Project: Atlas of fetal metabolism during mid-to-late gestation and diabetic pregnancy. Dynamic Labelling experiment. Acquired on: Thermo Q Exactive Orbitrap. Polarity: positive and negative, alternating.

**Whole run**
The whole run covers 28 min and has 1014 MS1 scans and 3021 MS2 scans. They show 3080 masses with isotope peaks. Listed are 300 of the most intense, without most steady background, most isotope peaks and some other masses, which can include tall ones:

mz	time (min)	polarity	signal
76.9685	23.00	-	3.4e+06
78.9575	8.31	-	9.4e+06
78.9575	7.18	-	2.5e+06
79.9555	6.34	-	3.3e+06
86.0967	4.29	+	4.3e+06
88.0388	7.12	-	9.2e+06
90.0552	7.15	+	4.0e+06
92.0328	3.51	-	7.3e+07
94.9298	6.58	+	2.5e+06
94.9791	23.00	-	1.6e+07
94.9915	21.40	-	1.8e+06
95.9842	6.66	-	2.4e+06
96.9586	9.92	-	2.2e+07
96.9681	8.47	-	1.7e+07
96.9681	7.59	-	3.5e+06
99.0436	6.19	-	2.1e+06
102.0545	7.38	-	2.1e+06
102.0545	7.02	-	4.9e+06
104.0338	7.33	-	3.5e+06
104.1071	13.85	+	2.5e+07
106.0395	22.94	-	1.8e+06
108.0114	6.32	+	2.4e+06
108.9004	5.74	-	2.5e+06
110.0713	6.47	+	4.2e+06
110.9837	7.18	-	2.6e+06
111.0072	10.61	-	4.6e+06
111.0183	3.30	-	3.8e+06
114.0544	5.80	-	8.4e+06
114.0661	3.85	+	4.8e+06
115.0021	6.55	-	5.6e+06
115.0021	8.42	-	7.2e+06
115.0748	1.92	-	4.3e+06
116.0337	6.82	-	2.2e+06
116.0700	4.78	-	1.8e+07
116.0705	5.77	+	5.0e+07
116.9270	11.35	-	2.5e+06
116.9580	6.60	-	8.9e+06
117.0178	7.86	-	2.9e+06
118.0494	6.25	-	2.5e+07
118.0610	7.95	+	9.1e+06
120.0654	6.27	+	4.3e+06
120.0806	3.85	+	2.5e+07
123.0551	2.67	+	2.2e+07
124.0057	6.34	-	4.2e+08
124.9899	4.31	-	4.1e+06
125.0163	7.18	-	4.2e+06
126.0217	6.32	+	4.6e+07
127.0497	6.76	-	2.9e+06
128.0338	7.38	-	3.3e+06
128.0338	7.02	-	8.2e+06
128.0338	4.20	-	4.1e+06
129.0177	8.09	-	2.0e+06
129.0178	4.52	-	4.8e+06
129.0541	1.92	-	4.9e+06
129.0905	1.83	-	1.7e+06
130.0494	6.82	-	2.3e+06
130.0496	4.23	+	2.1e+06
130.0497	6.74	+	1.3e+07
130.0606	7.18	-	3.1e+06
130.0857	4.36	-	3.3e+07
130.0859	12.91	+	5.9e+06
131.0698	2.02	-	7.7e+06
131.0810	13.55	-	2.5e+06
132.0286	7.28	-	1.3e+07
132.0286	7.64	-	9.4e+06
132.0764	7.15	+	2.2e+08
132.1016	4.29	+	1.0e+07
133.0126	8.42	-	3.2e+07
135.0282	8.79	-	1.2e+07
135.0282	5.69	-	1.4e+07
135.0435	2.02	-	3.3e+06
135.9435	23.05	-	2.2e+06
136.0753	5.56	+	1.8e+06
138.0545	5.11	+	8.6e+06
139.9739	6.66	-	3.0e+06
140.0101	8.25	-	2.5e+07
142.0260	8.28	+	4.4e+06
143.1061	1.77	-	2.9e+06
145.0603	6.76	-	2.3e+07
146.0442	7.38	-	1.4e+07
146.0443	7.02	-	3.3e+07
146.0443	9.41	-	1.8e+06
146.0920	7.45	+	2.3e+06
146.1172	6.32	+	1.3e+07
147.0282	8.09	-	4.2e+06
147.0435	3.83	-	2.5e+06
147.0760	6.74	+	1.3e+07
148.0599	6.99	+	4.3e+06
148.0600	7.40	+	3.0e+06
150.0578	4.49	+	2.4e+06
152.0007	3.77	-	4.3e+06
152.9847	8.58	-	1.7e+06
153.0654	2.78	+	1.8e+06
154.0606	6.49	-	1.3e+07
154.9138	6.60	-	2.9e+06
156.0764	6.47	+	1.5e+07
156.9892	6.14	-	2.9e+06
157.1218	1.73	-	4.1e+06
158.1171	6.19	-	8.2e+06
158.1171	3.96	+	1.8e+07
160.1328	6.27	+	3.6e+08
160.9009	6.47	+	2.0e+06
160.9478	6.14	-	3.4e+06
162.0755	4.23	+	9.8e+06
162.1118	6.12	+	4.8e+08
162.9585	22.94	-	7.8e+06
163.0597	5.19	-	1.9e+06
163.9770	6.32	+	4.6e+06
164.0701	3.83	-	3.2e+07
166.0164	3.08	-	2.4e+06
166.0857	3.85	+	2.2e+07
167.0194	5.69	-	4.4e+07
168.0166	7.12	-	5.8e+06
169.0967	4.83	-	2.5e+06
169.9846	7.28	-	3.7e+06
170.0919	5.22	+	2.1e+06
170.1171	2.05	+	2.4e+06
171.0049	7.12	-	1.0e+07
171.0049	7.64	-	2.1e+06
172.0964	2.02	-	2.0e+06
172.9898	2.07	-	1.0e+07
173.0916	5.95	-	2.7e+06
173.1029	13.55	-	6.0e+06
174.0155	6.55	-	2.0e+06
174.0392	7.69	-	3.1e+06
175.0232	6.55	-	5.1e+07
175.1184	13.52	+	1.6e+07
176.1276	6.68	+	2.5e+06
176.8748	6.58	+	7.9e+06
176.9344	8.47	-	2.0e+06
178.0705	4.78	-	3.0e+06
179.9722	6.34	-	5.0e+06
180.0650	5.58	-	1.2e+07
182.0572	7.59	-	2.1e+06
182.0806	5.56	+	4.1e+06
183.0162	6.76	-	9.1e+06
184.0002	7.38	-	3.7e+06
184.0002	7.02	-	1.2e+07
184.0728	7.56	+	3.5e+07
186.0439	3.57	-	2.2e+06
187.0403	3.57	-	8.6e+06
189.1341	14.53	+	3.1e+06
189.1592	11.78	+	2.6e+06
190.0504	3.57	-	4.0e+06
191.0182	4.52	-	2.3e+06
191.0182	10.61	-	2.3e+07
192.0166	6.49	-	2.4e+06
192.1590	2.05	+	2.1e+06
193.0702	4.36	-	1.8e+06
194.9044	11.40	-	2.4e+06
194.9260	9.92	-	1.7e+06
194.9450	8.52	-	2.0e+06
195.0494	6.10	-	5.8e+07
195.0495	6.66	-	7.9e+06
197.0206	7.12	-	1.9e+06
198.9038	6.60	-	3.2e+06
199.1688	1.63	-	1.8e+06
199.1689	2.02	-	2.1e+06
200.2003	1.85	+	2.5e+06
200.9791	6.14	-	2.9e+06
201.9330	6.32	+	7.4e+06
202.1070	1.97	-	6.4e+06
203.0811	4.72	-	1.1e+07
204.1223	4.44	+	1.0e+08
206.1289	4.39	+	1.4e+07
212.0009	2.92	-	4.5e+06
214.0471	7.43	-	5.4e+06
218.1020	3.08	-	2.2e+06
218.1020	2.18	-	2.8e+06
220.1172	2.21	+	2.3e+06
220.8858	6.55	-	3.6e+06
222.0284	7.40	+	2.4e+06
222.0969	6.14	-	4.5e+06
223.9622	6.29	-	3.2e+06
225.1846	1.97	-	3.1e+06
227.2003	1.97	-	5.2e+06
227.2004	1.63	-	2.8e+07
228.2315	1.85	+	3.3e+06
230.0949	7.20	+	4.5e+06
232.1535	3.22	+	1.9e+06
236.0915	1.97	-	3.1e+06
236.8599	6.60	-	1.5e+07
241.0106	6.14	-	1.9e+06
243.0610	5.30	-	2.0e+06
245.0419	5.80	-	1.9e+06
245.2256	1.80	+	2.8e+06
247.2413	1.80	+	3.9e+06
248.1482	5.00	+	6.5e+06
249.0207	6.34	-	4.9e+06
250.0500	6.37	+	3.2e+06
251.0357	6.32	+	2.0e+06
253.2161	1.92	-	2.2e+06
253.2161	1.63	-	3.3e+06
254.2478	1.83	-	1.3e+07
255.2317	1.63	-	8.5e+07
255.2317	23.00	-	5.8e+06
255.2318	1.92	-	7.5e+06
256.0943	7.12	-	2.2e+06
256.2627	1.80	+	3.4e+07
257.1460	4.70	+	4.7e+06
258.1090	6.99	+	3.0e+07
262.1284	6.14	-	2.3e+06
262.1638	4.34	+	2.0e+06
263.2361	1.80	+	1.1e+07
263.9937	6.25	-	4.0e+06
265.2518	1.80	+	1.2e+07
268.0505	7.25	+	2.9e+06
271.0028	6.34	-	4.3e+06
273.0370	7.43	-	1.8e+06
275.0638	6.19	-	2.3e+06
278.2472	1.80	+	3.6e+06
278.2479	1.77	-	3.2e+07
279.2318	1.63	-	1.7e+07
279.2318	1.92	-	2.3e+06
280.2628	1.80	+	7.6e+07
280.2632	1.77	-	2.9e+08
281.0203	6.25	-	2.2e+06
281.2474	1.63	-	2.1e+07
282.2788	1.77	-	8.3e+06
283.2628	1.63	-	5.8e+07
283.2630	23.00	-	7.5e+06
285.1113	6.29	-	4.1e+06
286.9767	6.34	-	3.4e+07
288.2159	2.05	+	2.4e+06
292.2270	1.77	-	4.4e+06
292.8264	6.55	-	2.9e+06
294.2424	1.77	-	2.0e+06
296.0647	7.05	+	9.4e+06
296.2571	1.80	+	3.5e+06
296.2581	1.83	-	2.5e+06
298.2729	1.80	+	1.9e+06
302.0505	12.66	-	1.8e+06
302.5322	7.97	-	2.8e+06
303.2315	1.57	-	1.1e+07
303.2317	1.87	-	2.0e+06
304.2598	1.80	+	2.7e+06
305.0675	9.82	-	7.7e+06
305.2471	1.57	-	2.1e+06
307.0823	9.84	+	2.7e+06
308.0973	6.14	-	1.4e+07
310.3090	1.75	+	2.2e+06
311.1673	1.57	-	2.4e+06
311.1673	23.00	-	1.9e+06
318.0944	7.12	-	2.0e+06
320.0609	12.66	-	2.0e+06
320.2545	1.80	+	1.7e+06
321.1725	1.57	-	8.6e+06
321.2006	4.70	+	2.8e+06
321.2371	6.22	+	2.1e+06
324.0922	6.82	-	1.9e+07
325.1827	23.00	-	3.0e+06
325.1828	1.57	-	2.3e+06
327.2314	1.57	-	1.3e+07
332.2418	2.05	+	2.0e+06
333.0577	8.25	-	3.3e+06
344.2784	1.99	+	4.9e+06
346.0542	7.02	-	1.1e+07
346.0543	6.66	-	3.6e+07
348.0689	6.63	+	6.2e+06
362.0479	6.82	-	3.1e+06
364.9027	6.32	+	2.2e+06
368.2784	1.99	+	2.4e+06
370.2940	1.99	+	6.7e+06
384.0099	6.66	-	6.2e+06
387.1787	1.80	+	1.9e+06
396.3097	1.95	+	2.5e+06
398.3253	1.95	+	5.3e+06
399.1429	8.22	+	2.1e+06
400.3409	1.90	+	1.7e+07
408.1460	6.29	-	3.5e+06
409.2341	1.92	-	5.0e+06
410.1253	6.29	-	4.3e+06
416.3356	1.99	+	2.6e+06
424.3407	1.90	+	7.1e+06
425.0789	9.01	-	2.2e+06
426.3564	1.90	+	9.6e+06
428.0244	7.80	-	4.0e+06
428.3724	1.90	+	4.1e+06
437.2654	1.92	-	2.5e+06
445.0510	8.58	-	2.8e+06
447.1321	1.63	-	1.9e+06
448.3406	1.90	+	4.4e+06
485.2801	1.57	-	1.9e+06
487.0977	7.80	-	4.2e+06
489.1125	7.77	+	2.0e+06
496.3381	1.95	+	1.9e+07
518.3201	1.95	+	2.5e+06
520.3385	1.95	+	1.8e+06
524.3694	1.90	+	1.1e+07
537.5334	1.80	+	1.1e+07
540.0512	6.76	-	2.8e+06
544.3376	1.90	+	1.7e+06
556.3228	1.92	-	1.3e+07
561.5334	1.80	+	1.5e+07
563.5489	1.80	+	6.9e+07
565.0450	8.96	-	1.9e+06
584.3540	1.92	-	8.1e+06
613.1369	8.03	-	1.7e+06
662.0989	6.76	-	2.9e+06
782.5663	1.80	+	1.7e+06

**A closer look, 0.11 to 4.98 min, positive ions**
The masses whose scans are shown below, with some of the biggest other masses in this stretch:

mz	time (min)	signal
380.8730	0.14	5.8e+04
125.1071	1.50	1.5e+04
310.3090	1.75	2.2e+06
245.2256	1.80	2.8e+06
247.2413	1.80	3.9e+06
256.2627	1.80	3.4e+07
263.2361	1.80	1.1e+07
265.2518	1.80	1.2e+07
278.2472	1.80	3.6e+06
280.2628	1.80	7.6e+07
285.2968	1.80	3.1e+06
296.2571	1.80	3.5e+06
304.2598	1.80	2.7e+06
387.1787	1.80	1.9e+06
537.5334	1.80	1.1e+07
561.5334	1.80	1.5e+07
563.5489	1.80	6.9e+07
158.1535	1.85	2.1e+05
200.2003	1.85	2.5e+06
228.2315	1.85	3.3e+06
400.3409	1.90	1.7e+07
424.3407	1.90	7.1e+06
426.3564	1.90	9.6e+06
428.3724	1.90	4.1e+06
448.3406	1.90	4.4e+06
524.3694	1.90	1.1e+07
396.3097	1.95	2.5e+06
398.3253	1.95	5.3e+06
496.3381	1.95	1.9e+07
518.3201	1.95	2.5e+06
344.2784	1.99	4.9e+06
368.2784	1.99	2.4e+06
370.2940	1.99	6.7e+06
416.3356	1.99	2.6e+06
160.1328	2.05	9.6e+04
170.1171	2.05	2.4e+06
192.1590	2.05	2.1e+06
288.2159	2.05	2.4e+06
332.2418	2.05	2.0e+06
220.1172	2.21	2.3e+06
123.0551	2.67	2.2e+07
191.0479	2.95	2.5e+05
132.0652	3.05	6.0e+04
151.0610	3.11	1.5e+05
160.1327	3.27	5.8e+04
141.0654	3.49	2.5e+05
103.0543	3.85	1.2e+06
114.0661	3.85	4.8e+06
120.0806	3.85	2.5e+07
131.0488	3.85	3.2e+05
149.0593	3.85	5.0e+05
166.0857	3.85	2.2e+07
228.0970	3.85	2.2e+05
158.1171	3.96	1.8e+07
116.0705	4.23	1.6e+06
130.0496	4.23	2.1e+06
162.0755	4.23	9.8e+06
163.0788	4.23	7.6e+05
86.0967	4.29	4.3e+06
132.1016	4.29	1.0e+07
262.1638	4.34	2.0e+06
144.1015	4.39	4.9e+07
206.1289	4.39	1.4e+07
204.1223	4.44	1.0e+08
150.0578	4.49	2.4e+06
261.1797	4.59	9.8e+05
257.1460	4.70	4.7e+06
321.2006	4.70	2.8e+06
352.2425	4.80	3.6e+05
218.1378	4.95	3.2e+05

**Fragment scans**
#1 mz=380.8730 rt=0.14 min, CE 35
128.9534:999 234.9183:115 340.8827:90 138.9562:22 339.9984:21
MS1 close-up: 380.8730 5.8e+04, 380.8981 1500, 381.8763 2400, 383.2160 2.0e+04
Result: Likely inorganic or metal-containing ion.

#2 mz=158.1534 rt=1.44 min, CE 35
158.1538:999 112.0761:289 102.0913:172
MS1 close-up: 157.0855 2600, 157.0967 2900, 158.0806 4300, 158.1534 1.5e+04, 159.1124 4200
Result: Composition C9H20NO+; not identified further. This scan alone may not settle the call.

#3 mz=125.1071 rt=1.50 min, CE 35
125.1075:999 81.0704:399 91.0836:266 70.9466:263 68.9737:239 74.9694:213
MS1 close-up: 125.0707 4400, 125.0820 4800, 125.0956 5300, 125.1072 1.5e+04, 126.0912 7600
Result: Ion formula probably C7H13N2+. The spectrum may be mixed.

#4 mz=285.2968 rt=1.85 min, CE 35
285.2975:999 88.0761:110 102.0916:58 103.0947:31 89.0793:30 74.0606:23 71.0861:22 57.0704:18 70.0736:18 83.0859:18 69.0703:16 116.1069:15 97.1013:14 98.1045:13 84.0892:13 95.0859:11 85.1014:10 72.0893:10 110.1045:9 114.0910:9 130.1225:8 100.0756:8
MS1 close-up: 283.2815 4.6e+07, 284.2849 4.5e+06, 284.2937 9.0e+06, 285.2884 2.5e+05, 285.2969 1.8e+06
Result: Fragments with one fitting formula: 85.1014 C6H13+, 83.0859 C6H11+, 74.0606 C3H8NO+, 71.0861 C5H11+, 69.0703 C5H9+, 57.0704 C4H9+.

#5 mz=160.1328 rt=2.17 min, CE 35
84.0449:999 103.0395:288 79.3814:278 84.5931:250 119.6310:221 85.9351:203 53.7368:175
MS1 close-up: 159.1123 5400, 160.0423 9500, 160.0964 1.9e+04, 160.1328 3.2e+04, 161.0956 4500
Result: Composition C8H18NO2+; not identified further. Much of the strong signal is not assigned to this ion.

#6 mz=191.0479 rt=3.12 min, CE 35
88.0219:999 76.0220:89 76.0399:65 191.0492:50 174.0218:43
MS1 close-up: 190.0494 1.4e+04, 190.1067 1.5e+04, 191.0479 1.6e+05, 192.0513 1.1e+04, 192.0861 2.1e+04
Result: Ion C6H11N2O3S+, likely [M+H]+ of C6H10N2O3S; structure open. Likely class: Carboxylic acids and derivatives.
Ranked candidates for C6H10N2O3S [M+H]+:
  2-[[(4R)-1,3-thiazolidine-4-carbonyl]amino]acetic acid, O=C(O)CNC(=O)C1CSCN1 (in silico): 0.19
  none of these: 0.81
Peaks:
  76.0220 = C2H6NS+
  76.0399 = C2H6NO2+
  88.0219 = C3H6NS+
  174.0218 = C6H8NO3S+
  191.0492 = precursor

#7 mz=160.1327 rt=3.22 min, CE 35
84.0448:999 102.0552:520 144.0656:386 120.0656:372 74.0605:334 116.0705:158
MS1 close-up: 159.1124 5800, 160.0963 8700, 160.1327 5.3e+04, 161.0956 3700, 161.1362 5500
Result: Composition C8H18NO2+; not identified further.
Peaks:
  74.0605 = C3H8NO+
  84.0448 = C4H6NO+
  102.0552 = C4H8NO2+
  116.0705 = C5H10NO2+

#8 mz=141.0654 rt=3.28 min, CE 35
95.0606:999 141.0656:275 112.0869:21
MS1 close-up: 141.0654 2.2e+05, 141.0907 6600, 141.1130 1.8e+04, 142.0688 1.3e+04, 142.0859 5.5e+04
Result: Ion C6H9N2O2+, likely [M+H]+ of C6H8N2O2; structure open.
Ranked candidates for C6H8N2O2 [M+H]+:
  Methylimidazoleacetic acid, Cn1cnc(CC(=O)O)c1: 0.26
  none of these: 0.74
Peaks:
  95.0606 = C5H7N2+
  141.0656 = precursor

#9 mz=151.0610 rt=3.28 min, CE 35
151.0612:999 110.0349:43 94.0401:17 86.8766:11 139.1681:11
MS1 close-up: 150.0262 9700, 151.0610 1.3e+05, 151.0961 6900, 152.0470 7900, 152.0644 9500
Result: Composition C6H7N4O+; not identified further.
Peaks:
  94.0401 = C4H4N3+
  110.0349 = C4H4N3O+
  151.0612 = precursor

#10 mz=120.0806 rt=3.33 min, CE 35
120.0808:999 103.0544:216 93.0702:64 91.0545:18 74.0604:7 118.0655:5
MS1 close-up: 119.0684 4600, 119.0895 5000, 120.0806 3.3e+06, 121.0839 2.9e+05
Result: Composition C8H10N+; not identified further. Possibly formed in the source.
Peaks:
  91.0545 = C7H7+
  93.0702 = C7H9+
  103.0544 = C8H7+
  120.0808 = precursor

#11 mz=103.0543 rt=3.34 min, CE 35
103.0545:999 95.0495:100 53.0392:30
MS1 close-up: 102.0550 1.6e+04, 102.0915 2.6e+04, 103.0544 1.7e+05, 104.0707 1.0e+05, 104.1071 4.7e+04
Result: Comes out with scan 10, which has this ion among its fragments, so it may be a piece broken off in the ion source. Without that clue: Composition C8H7+; not identified further. Possibly formed in the source.

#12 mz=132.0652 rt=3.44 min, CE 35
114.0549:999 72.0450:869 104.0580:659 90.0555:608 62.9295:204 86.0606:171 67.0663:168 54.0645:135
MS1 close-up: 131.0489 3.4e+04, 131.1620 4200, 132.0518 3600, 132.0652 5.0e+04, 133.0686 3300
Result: Ion C5H10NO3+, likely [M+H]+ of C5H9NO3; structure open.
Ranked candidates for C5H9NO3 [M+H]+:
  N-Acetyl-beta-alanine, CC(=O)NCCC(=O)O: 0.43
  N-acetylalanine, CC(=O)NC(C)C(=O)O: 0.14
  none of these: 0.43
Peaks:
  72.0450 = C3H6NO+
  86.0606 = C4H8NO+
  90.0555 = C3H8NO2+
  114.0549 = C5H8NO2+

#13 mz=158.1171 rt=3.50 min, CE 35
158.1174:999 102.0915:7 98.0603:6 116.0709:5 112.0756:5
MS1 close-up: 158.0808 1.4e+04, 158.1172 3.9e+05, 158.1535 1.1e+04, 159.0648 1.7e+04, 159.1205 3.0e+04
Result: Ion C8H16NO2+, likely [M+H]+ of C8H15NO2; structure open.
Peaks:
  98.0603 = C5H8NO+
  102.0915 = C5H12NO+
  112.0756 = C6H10NO+
  116.0709 = C5H10NO2+
  158.1174 = precursor

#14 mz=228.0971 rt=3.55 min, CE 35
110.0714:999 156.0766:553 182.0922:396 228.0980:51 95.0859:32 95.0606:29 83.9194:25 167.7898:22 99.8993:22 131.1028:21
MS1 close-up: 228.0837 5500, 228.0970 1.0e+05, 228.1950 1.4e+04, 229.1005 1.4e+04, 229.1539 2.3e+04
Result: [M+H]+ of C9H13N3O4; probably 2-(1-carboxyethylamino)-3-(1H-imidazol-5-yl)propanoic acid, CC(NC(Cc1cnc[nH]1)C(=O)O)C(=O)O or a near isomer.
Peaks:
  110.0714 = C5H8N3+
  156.0766 = C6H10N3O2+
  182.0922 = C8H12N3O2+
  228.0980 = precursor

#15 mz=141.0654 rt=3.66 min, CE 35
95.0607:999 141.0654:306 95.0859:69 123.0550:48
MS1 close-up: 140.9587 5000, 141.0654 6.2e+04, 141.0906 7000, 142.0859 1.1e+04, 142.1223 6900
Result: Ion C6H9N2O2+, likely [M+H]+ of C6H8N2O2; structure open.
Ranked candidates for C6H8N2O2 [M+H]+:
  Methylimidazoleacetic acid, Cn1cnc(CC(=O)O)c1: 0.32
  none of these: 0.68
Peaks:
  95.0607 = C5H7N2+
  123.0550 = C6H7N2O+
  141.0654 = precursor

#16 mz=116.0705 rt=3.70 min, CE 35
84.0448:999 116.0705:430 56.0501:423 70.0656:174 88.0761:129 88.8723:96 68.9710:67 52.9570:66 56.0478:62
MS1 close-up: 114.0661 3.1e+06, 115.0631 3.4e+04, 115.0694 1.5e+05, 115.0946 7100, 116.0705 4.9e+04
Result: Composition C5H10NO2+; not identified further. Possibly formed in the source.
Peaks:
  56.0501 = C3H6N+
  70.0656 = C4H8N+
  84.0448 = C4H6NO+
  88.0761 = C4H10NO+
  116.0705 = precursor

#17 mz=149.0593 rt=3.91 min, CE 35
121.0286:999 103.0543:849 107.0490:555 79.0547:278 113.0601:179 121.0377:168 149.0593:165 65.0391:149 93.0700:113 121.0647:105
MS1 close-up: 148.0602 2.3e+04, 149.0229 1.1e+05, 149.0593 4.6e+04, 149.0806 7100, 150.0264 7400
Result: Composition C9H9O2+; not identified further.
Peaks:
  65.0391 = C5H5+
  79.0547 = C6H7+
  93.0700 = C7H9+
  103.0543 = C8H7+
  107.0490 = C7H7O+
  121.0286 = C7H5O2+
  121.0647 = C8H9O+
  149.0593 = precursor

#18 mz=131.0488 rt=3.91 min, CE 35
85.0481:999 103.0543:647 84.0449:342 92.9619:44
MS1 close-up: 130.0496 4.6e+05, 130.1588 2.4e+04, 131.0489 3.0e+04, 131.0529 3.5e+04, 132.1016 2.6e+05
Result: Ion formula probably C9H7O+. Much of the strong signal is not assigned to this ion. The spectrum may be mixed.

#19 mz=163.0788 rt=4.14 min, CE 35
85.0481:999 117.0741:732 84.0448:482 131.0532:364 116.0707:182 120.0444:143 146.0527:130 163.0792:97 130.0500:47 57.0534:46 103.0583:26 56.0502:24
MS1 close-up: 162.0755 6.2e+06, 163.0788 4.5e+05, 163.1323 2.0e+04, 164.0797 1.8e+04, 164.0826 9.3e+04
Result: Composition C6H12NO4+; not identified further. What was isolated is the M+1 isotope of that ion.

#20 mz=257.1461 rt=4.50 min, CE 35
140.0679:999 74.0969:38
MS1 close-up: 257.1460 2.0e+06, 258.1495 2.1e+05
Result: Composition C10H22N2NaO4+; not identified further.
Peaks:
  140.0679 = C5H11NNaO2+

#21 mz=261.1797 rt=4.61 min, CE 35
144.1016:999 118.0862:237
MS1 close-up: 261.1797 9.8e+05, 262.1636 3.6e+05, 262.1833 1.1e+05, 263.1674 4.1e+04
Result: Composition C12H25N2O4+; not identified further.
Peaks:
  118.0862 = C5H12NO2+
  144.1016 = C7H14NO2+

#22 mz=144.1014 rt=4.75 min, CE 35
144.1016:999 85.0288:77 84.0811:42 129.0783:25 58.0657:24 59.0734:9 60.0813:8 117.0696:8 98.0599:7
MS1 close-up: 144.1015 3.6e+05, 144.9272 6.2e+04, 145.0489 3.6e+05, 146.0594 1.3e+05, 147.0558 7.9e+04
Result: Composition C7H14NO2+; not identified further.
Ranked candidates for C7H14NO2 [M]+:
  4-(trimethylammonio)but-2-enoate, C[N+](C)(C)CC=CC(=O)O: 0.49
  none of these: 0.51
Peaks:
  58.0657 = C3H8N+
  60.0813 = C3H10N+
  84.0811 = C5H10N+
  85.0288 = C4H5O2+
  98.0599 = C5H8NO+
  144.1016 = precursor

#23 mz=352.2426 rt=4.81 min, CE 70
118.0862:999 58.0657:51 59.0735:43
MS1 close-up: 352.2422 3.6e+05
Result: Fragments with one fitting formula: 118.0862 C5H12NO2+, 58.0657 C3H8N+.

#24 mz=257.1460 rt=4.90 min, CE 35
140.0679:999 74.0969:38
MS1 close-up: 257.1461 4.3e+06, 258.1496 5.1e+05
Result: Composition C10H22N2NaO4+; not identified further.
Peaks:
  140.0679 = C5H11NNaO2+

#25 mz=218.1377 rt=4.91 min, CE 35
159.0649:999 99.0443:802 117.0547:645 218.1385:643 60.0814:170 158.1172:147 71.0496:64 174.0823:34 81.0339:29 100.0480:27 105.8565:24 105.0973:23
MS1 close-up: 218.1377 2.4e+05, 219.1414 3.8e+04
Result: Composition C10H20NO4+; not identified further.
Peaks:
  60.0814 = C3H10N+
  71.0496 = C4H7O+
  99.0443 = C5H7O2+
  117.0547 = C5H9O3+
  158.1172 = C8H16NO2+
  159.0649 = C7H11O4+
  218.1385 = precursor

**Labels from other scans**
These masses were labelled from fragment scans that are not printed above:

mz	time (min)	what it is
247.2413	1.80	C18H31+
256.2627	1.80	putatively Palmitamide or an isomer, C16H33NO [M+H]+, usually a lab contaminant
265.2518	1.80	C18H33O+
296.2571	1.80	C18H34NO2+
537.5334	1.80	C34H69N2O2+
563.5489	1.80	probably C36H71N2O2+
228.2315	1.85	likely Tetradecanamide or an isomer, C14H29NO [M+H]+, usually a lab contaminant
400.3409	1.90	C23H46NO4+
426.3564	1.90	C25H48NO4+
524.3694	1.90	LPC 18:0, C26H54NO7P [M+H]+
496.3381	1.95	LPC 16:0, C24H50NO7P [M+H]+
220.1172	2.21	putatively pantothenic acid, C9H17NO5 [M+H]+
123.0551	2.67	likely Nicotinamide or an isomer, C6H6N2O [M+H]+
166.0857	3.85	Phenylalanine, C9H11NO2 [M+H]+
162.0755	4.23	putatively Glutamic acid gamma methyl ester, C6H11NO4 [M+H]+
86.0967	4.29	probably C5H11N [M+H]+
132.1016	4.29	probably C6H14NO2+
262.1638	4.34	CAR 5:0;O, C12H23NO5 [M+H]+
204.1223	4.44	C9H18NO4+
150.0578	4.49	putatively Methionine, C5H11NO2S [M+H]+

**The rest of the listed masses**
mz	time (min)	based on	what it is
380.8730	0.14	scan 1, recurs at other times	probably an inorganic or metal-containing ion (perhaps background, or a peak's tail)
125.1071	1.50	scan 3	tentatively C7H13N2+ (the spectrum may be mixed)
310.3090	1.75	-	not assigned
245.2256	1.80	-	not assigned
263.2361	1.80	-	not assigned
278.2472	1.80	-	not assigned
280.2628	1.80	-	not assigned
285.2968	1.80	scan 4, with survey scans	probably an isotope peak of 284.2935
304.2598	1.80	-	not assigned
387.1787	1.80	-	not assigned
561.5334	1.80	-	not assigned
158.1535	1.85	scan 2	probably C9H20NO+
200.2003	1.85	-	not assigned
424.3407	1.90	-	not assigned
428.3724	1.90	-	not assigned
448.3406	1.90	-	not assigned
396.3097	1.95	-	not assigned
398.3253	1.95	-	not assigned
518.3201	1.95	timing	probably [M+Na]+ of the molecule that gives 496.3381 (LPC 16:0)
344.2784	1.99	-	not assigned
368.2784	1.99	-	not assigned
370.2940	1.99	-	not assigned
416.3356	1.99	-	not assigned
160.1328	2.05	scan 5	probably C8H18NO2+ (the spectrum may be mixed)
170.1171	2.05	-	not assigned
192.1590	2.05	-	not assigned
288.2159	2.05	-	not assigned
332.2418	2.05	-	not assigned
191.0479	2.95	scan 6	probably C6H10N2O3S [M+H]+
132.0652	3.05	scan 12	probably C5H9NO3 [M+H]+
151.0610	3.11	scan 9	C6H7N4O+
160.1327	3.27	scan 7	C8H18NO2+
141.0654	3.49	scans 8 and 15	probably C6H8N2O2 [M+H]+
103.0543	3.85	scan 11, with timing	C8H7+, probably an in-source fragment of the molecule that gives 120.0806 (C8H10N+)
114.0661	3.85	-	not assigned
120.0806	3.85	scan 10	C8H10N+
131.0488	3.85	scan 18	tentatively C9H7O+ (the spectrum may be mixed)
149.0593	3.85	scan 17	C9H9O2+
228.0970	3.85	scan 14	likely 2-(1-carboxyethylamino)-3-(1H-imidazol-5-yl)propanoic acid or an isomer, C9H13N3O4 [M+H]+
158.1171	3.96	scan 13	probably C8H15NO2 [M+H]+
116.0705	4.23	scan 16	C5H10NO2+
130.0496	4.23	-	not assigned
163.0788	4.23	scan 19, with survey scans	probably an isotope peak of 162.0755
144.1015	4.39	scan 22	C7H14NO2+
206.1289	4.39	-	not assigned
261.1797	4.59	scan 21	C12H25N2O4+
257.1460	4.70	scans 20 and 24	C10H22N2NaO4+
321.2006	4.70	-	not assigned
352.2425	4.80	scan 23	not assigned
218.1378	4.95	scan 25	C10H20NO4+

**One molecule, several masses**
- At 1.95 min, 2 masses probably come from one molecule, LPC 16:0 (C24H50NO7P): 496.3381 [M+H]+ and 518.3201 [M+Na]+.